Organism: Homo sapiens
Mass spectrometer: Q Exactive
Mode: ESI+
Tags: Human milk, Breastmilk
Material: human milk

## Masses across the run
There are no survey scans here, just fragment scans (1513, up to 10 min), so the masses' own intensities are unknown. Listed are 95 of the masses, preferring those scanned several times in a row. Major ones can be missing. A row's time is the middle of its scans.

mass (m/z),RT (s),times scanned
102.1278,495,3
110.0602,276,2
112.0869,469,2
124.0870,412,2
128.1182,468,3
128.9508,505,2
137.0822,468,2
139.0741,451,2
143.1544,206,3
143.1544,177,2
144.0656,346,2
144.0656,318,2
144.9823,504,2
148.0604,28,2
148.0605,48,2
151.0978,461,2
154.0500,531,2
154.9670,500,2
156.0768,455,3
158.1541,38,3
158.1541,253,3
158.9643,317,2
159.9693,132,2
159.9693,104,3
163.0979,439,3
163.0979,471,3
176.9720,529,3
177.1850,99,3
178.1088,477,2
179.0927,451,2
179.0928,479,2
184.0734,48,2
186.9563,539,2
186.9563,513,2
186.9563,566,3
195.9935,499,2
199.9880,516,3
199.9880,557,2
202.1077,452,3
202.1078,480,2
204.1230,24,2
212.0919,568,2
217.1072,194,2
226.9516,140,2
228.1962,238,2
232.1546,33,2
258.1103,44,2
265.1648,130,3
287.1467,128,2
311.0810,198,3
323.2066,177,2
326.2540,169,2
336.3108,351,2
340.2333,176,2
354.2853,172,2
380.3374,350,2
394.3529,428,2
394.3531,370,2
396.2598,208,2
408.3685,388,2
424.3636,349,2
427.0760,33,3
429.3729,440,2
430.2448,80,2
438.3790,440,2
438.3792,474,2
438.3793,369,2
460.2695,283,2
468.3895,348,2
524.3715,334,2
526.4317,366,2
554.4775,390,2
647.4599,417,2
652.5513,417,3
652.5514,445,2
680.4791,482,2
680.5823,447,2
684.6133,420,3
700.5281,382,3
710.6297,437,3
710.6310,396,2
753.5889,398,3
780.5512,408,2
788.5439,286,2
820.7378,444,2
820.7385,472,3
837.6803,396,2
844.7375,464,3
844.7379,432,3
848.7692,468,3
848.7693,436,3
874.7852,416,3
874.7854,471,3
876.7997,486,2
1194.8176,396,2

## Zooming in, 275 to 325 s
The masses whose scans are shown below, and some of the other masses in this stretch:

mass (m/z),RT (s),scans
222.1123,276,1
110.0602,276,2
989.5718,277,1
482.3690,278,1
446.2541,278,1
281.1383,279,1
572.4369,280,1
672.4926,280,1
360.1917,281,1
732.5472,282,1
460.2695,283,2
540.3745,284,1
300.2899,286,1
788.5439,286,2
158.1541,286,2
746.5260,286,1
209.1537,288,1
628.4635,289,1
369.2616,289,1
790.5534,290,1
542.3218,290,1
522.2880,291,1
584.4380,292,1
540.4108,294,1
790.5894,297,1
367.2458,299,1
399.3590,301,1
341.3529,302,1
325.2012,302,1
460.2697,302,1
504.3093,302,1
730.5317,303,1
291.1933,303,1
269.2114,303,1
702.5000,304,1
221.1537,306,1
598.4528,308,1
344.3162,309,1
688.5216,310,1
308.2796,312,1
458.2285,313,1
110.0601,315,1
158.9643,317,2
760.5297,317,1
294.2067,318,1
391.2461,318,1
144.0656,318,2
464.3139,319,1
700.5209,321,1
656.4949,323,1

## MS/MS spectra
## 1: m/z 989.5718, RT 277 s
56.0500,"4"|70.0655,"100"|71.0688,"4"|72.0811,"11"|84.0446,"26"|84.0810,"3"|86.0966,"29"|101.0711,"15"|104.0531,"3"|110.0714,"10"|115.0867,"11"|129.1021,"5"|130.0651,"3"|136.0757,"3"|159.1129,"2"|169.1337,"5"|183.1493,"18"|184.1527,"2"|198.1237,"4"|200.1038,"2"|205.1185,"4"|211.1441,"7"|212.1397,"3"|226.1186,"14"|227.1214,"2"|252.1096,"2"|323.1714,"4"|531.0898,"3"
By mass alone: 115.0867 C5H11N2O+, 110.0714 C5H8N3+, 101.0711 C4H9N2O+, 86.0966 C5H12N+, 84.0446 C4H6NO+, 72.0811 C4H10N+, 70.0655 C4H8N+. Possible markers: 86.0966 (leucine or isoleucine immonium), 84.0446 (glutamate or glutamine fragment), 70.0655 (proline immonium).

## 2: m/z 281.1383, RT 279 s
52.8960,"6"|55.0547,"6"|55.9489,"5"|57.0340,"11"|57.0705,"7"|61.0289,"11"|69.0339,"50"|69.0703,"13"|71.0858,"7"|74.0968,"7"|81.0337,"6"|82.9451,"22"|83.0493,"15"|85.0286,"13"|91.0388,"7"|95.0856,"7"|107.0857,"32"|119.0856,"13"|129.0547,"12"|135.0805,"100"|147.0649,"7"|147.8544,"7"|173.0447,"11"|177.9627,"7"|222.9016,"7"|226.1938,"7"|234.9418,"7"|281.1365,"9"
The ion is C15H21O5+.
Peak formulas, by exact mass: 55.0547 C4H7+; 57.0340 C3H5O+; 57.0705 C4H9+; 61.0289 C2H5O2+; 69.0339 C4H5O+; 69.0703 C5H9+; 71.0858 C5H11+; 81.0337 C5H5O+; 83.0493 C5H7O+; 85.0286 C4H5O2+; 91.0388 C3H7O3+; 95.0856 C7H11+; 107.0857 C8H11+; 119.0856 C9H11+; 129.0547 C6H9O3+; 135.0805 C9H11O+; 147.0649 C6H11O4+; 173.0447 C7H9O5+; 281.1365 precursor
Chance of each structure for C15H22O6 [M+H-H2O]+: 27% Cc1ccc(C2OC(CO)C(O)C(C(O)CO)O2)cc1C; 9% Cc1ccc(C2OCC(O)C(C(O)C(O)CO)O2)cc1C; 7% Cc1ccc(C2OCC(O)C(C(O)C(O)CO)O2)c(C)c1; 57% other

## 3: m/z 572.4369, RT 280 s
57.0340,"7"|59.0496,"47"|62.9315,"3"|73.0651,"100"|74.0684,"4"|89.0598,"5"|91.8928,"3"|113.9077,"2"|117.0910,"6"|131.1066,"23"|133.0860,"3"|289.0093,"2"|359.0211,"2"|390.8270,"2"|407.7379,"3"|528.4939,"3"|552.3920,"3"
Ion formula probably C28H62NO10+.
Peak formulas, by exact mass: 57.0340 C3H5O+; 59.0496 C3H7O+; 73.0651 C4H9O+; 89.0598 C4H9O2+; 117.0910 C6H13O2+; 131.1066 C7H15O2+

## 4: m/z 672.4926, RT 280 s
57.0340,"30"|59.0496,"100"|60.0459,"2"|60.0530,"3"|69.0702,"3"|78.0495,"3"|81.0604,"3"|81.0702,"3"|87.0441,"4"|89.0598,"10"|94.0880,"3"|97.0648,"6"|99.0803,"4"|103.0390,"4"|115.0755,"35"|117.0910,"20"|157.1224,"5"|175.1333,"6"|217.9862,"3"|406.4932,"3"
Ion C33H70NO12+, likely [M+NH4]+ of C33H66O12; structure open.
Peak formulas, by exact mass: 57.0340 C3H5O+; 59.0496 C3H7O+; 89.0598 C4H9O2+; 97.0648 C6H9O+; 103.0390 C4H7O3+; 115.0755 C6H11O2+; 117.0910 C6H13O2+; 157.1224 C9H17O2+; 175.1333 C9H19O3+
Chance of each structure for C33H66O12 [M+NH4]+: 8% CC(O)COC(C)COC(C)COC(C)COC(C)COC(C)COC(C)COC(C)COC(C)COC(C)COCC1CO1 (in silico); 3% CC(CO)OCC(C)OCC(C)OCC(C)OCC(C)OCC(C)OCC(C)OCC(C)OCC(C)OCC(C)OCC1CO1 (in silico); 89% other

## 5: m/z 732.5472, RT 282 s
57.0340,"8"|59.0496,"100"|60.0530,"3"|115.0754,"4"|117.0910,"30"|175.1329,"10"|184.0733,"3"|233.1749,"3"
PPG (12), CC(O)COC(C)COC(C)COC(C)COC(C)COC(C)COC(C)COC(C)COC(C)COC(C)COC(C)COC(C)CO; C36H74O13, [M+NH4]+. No standard was run. Likely class: Organooxygen compounds.
Peak formulas, by exact mass: 57.0340 C3H5O+; 59.0496 C3H7O+; 117.0910 C6H13O2+; 175.1329 C9H19O3+
Chance of each structure for C36H74O13 [M+NH4]+: 95% PPG (12), CC(O)COC(C)COC(C)COC(C)COC(C)COC(C)COC(C)COC(C)COC(C)COC(C)COC(C)COC(C)CO; 5% other

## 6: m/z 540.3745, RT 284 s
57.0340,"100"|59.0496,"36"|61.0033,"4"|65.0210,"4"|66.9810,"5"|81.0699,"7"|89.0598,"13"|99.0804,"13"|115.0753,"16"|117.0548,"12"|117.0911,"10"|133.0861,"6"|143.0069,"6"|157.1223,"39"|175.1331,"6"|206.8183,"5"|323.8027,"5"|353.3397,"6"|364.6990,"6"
Ion formula probably C26H54NO10+. The call may need more than this one scan.
Peak formulas, by exact mass: 57.0340 C3H5O+; 59.0496 C3H7O+; 81.0699 C6H9+; 89.0598 C4H9O2+; 99.0804 C6H11O+; 115.0753 C6H11O2+; 117.0548 C5H9O3+; 117.0911 C6H13O2+; 133.0861 C6H13O3+; 157.1223 C9H17O2+; 175.1331 C9H19O3+

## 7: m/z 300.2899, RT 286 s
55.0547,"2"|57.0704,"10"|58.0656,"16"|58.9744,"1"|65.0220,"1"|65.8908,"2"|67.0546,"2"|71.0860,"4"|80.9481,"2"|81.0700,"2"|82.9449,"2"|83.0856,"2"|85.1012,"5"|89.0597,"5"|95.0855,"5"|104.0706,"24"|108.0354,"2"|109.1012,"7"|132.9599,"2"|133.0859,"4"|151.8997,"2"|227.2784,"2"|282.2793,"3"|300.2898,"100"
The ion is C18H38NO2+.
Peak formulas, by exact mass: 55.0547 C4H7+; 57.0704 C4H9+; 58.0656 C3H8N+; 67.0546 C5H7+; 71.0860 C5H11+; 81.0700 C6H9+; 83.0856 C6H11+; 85.1012 C6H13+; 95.0855 C7H11+; 104.0706 C4H10NO2+; 109.1012 C8H13+; 282.2793 C18H36NO+; 300.2898 precursor
Chance of each structure: 6% laurcetium, CCCCCCCCCCCC[N+](C)(C)CC(=O)OCC as [M]+; 4% carboxymethyl-dimethyl-tetradecylazanium, CCCCCCCCCCCCCC[N+](C)(C)CC(=O)O as [M+H]+; 90% other

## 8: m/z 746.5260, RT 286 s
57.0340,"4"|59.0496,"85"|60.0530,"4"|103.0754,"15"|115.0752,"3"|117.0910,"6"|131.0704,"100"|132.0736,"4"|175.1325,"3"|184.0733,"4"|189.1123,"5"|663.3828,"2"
Ion C36H76NO14+, likely [M+NH4]+ of C36H72O14; structure open.
Peak formulas, by exact mass: 59.0496 C3H7O+; 103.0754 C5H11O2+; 117.0910 C6H13O2+; 131.0704 C6H11O3+; 189.1123 C9H17O4+
Chance of each structure for C36H72O14 [M+NH4]+: 16% CC(O)COC(C)COC(C)COC(C)COC(C)COC(C)COC(C)COC(C)COC(C)COC(C)COC(C)COCCC(=O)O; 84% other

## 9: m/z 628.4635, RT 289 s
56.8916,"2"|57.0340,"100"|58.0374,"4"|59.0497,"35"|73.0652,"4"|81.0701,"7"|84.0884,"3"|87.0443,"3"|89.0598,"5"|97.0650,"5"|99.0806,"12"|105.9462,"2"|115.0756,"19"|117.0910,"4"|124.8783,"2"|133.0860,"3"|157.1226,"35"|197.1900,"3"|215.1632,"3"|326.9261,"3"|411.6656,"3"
Ion C31H66NO11+, likely [M+NH4]+ of C31H62O11; structure open.
Peak formulas, by exact mass: 57.0340 C3H5O+; 59.0497 C3H7O+; 81.0701 C6H9+; 89.0598 C4H9O2+; 97.0650 C6H9O+; 99.0806 C6H11O+; 115.0756 C6H11O2+; 117.0910 C6H13O2+; 157.1226 C9H17O2+

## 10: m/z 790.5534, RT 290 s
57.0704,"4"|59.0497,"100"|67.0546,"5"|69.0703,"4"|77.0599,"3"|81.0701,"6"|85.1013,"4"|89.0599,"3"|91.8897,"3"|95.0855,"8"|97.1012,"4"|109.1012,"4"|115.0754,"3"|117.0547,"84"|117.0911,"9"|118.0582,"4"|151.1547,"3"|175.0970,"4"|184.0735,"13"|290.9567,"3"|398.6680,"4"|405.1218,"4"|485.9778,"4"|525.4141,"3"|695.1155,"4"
By mass alone: 117.0911 C6H13O2+, 117.0547 C5H9O3+, 95.0855 C7H11+, 81.0701 C6H9+, 67.0546 C5H7+, 59.0497 C3H7O+.

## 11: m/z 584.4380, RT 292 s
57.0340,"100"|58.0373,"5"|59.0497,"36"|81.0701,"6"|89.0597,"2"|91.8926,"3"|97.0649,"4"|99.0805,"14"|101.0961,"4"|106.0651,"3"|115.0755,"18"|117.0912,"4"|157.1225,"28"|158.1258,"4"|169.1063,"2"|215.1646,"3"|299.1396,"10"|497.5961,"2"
Ion C29H62NO10+, likely [M+NH4]+ of C29H58O10; structure open. Likely class: Organooxygen compounds.
Peak formulas, by exact mass: 57.0340 C3H5O+; 59.0497 C3H7O+; 81.0701 C6H9+; 99.0805 C6H11O+; 101.0961 C6H13O+; 115.0755 C6H11O2+; 157.1225 C9H17O2+
Chance of each structure for C29H58O10 [M+NH4]+: 14% C=COC(C)COC(C)COC(C)COC(C)COC(C)COC(C)COC(C)COC(C)COC(C)CO; 3% C=COCC(C)OCC(C)OCC(C)OCC(C)OCC(C)OCC(C)OCC(C)OCC(C)OCC(C)O (in silico); 83% other

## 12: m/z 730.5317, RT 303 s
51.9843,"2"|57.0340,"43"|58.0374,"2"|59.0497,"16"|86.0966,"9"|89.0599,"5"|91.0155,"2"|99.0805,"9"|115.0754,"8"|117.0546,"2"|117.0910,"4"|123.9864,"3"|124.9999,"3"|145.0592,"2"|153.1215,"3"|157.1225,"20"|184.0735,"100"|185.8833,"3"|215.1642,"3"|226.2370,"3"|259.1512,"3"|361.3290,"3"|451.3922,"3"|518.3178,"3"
By mass alone: 157.1225 C9H17O2+, 115.0754 C6H11O2+, 99.0805 C6H11O+, 86.0966 C5H12N+.

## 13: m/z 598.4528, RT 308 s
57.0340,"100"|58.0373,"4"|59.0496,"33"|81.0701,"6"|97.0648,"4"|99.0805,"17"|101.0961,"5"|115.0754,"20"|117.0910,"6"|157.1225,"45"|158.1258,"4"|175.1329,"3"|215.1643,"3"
Ion C30H64NO10+, likely [M+NH4]+ of C30H60O10; structure open.
Peak formulas, by exact mass: 57.0340 C3H5O+; 59.0496 C3H7O+; 81.0701 C6H9+; 99.0805 C6H11O+; 101.0961 C6H13O+; 115.0754 C6H11O2+; 117.0910 C6H13O2+; 157.1225 C9H17O2+
Chance of each structure for C30H60O10 [M+NH4]+: 18% C=CCOCC(C)OCC(C)OCC(C)OCC(C)OCC(C)OCC(C)OCC(C)OCC(C)OCC(C)O (in silico); 5% C=CCOC(C)COC(C)COC(C)COC(C)COC(C)COC(C)COC(C)COC(C)COC(C)CO (in silico); 77% other

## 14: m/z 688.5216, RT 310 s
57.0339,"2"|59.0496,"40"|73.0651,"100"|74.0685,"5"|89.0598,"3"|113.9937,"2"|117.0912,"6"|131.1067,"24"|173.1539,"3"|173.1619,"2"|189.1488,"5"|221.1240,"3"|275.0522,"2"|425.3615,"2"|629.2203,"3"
By mass alone: 131.1067 C7H15O2+, 117.0912 C6H13O2+, 73.0651 C4H9O+, 59.0496 C3H7O+.

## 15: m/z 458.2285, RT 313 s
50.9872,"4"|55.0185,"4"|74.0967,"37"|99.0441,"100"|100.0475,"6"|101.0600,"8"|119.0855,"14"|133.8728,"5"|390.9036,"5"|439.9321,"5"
Formula candidates: C24H32N3O6+, score 0.63. If right, neutral C24H31N3O6, [M+H]+. If C24H32N3O6+: assigned ions: 119.0855 C9H11+, 101.0600 C5H9O2+, 99.0441 C5H7O2+, 74.0967 C4H12N+.

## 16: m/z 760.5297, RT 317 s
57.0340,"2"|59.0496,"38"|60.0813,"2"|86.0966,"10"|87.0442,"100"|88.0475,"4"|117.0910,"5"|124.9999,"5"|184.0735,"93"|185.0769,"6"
Lipid: PC O-36:8 (C44H74NO7P, [M+H]+). Only the total of carbons and double bonds is known.
Peak formulas, by exact mass: 59.0496 C3H7O+; 86.0966 C5H12N+; 87.0442 C4H7O2+; 117.0910 C6H13O2+; 124.9999 C2H6O4P+; 184.0735 C5H15NO4P+

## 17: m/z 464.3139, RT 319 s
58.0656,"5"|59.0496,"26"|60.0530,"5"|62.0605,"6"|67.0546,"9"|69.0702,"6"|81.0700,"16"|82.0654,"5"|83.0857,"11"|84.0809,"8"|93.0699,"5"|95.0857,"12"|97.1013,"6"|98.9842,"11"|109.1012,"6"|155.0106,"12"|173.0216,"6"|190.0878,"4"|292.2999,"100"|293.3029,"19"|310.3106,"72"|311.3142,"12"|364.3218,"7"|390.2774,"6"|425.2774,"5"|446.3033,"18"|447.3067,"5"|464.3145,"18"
[M+H]+ of C23H46NO6P. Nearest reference: LPE O-18:2; the fit is partial.
Peak formulas, by exact mass: 81.0700 C6H9+; 82.0654 C5H8N+; 83.0857 C6H11+; 84.0809 C5H10N+; 93.0699 C7H9+; 95.0857 C7H11+; 97.1013 C7H13+; 98.9842 H4O4P+; 109.1012 C8H13+; 155.0106 C3H8O5P+; 292.2999 C20H38N+; 310.3106 C20H40NO+; 390.2774 C20H41NO4P+; 464.3145 precursor

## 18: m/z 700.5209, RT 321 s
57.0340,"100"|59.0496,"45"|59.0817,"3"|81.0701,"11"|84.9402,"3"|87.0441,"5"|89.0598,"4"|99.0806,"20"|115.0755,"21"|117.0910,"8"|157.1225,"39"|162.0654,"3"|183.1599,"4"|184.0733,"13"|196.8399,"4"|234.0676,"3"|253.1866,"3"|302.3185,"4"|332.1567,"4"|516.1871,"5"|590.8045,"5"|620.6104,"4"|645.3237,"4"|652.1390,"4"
Ion C35H74NO12+, likely [M+NH4]+ of C35H70O12; structure open.
Peak formulas, by exact mass: 57.0340 C3H5O+; 59.0496 C3H7O+; 81.0701 C6H9+; 87.0441 C4H7O2+; 89.0598 C4H9O2+; 99.0806 C6H11O+; 115.0755 C6H11O2+; 117.0910 C6H13O2+; 157.1225 C9H17O2+

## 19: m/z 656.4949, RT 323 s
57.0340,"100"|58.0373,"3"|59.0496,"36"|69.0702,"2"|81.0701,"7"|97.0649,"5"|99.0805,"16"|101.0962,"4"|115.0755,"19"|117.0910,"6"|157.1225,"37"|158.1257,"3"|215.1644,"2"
Ion C33H70NO11+, likely [M+NH4]+ of C33H66O11; structure open.
Peak formulas, by exact mass: 57.0340 C3H5O+; 59.0496 C3H7O+; 81.0701 C6H9+; 97.0649 C6H9O+; 99.0805 C6H11O+; 101.0962 C6H13O+; 115.0755 C6H11O2+; 117.0910 C6H13O2+; 157.1225 C9H17O2+
Chance of each structure for C33H66O11 [M+NH4]+: 10% C=CCOCC(C)OCC(C)OCC(C)OCC(C)OCC(C)OCC(C)OCC(C)OCC(C)OCC(C)OCC(C)O (in silico); 8% C=CCOC(C)COC(C)COC(C)COC(C)COC(C)COC(C)COC(C)COC(C)COC(C)COC(C)CO (in silico); 3% CCC(C)(C)C(=O)OCC(C)OCC(C)OCC(C)OCC(C)OCC(C)OCC(C)OCC(C)OCC(C)OCC(C)O; 3% C=CCOCCCOCCCOCCCOCCCOCCCOCCCOCCCOCCCOCCCOCC(C)O; 76% other

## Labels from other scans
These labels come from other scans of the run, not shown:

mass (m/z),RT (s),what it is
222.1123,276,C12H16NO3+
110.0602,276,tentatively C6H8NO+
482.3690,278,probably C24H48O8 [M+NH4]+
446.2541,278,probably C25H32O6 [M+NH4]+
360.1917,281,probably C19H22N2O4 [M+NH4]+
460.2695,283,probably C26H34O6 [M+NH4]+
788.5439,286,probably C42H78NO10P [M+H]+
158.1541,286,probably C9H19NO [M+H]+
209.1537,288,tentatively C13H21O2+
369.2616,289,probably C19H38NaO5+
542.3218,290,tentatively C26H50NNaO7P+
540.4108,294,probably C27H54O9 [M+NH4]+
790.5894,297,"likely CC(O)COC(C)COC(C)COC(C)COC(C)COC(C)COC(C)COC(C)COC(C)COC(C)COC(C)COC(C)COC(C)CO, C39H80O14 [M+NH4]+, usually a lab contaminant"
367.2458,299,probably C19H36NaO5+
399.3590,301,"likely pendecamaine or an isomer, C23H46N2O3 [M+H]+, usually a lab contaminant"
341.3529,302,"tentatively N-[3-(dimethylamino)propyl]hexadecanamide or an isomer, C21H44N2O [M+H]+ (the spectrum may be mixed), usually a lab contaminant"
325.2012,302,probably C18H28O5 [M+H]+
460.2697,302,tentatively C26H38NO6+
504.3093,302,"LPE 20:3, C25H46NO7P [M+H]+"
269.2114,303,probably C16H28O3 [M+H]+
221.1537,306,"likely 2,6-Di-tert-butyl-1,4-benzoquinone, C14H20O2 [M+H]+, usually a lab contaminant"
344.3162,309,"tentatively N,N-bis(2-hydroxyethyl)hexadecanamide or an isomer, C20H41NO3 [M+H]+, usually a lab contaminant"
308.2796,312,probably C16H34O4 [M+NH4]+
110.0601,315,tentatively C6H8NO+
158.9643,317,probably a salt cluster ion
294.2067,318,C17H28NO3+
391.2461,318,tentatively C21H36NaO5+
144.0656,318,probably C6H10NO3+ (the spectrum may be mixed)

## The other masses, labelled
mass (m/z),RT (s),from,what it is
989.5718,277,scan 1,not assigned
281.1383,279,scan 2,C15H21O5+
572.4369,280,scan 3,tentatively C28H62NO10+
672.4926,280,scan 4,probably C33H66O12 [M+NH4]+
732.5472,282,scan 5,"PPG (12), C36H74O13 [M+NH4]+, usually a lab contaminant"
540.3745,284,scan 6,tentatively C26H54NO10+
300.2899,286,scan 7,C18H38NO2+
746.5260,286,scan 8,probably C36H72O14 [M+NH4]+
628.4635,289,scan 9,probably C31H62O11 [M+NH4]+
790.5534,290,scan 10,not assigned
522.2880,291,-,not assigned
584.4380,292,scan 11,probably C29H58O10 [M+NH4]+
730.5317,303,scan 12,not assigned
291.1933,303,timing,probably [M+Na]+ of the molecule that gives 269.2114 (C16H28O3)
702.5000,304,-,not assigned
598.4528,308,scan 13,probably C30H60O10 [M+NH4]+
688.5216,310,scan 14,not assigned
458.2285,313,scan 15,not assigned
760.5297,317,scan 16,"PC O-36:8, C44H74NO7P [M+H]+"
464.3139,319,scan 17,"tentatively LPE O-18:2 or an isomer, C23H46NO6P [M+H]+"
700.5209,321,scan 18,probably C35H70O12 [M+NH4]+
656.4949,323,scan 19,probably C33H66O11 [M+NH4]+

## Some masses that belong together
- At 303 s, 2 masses probably come from one molecule, C16H28O3: 269.2114 [M+H]+ and 291.1933 [M+Na]+.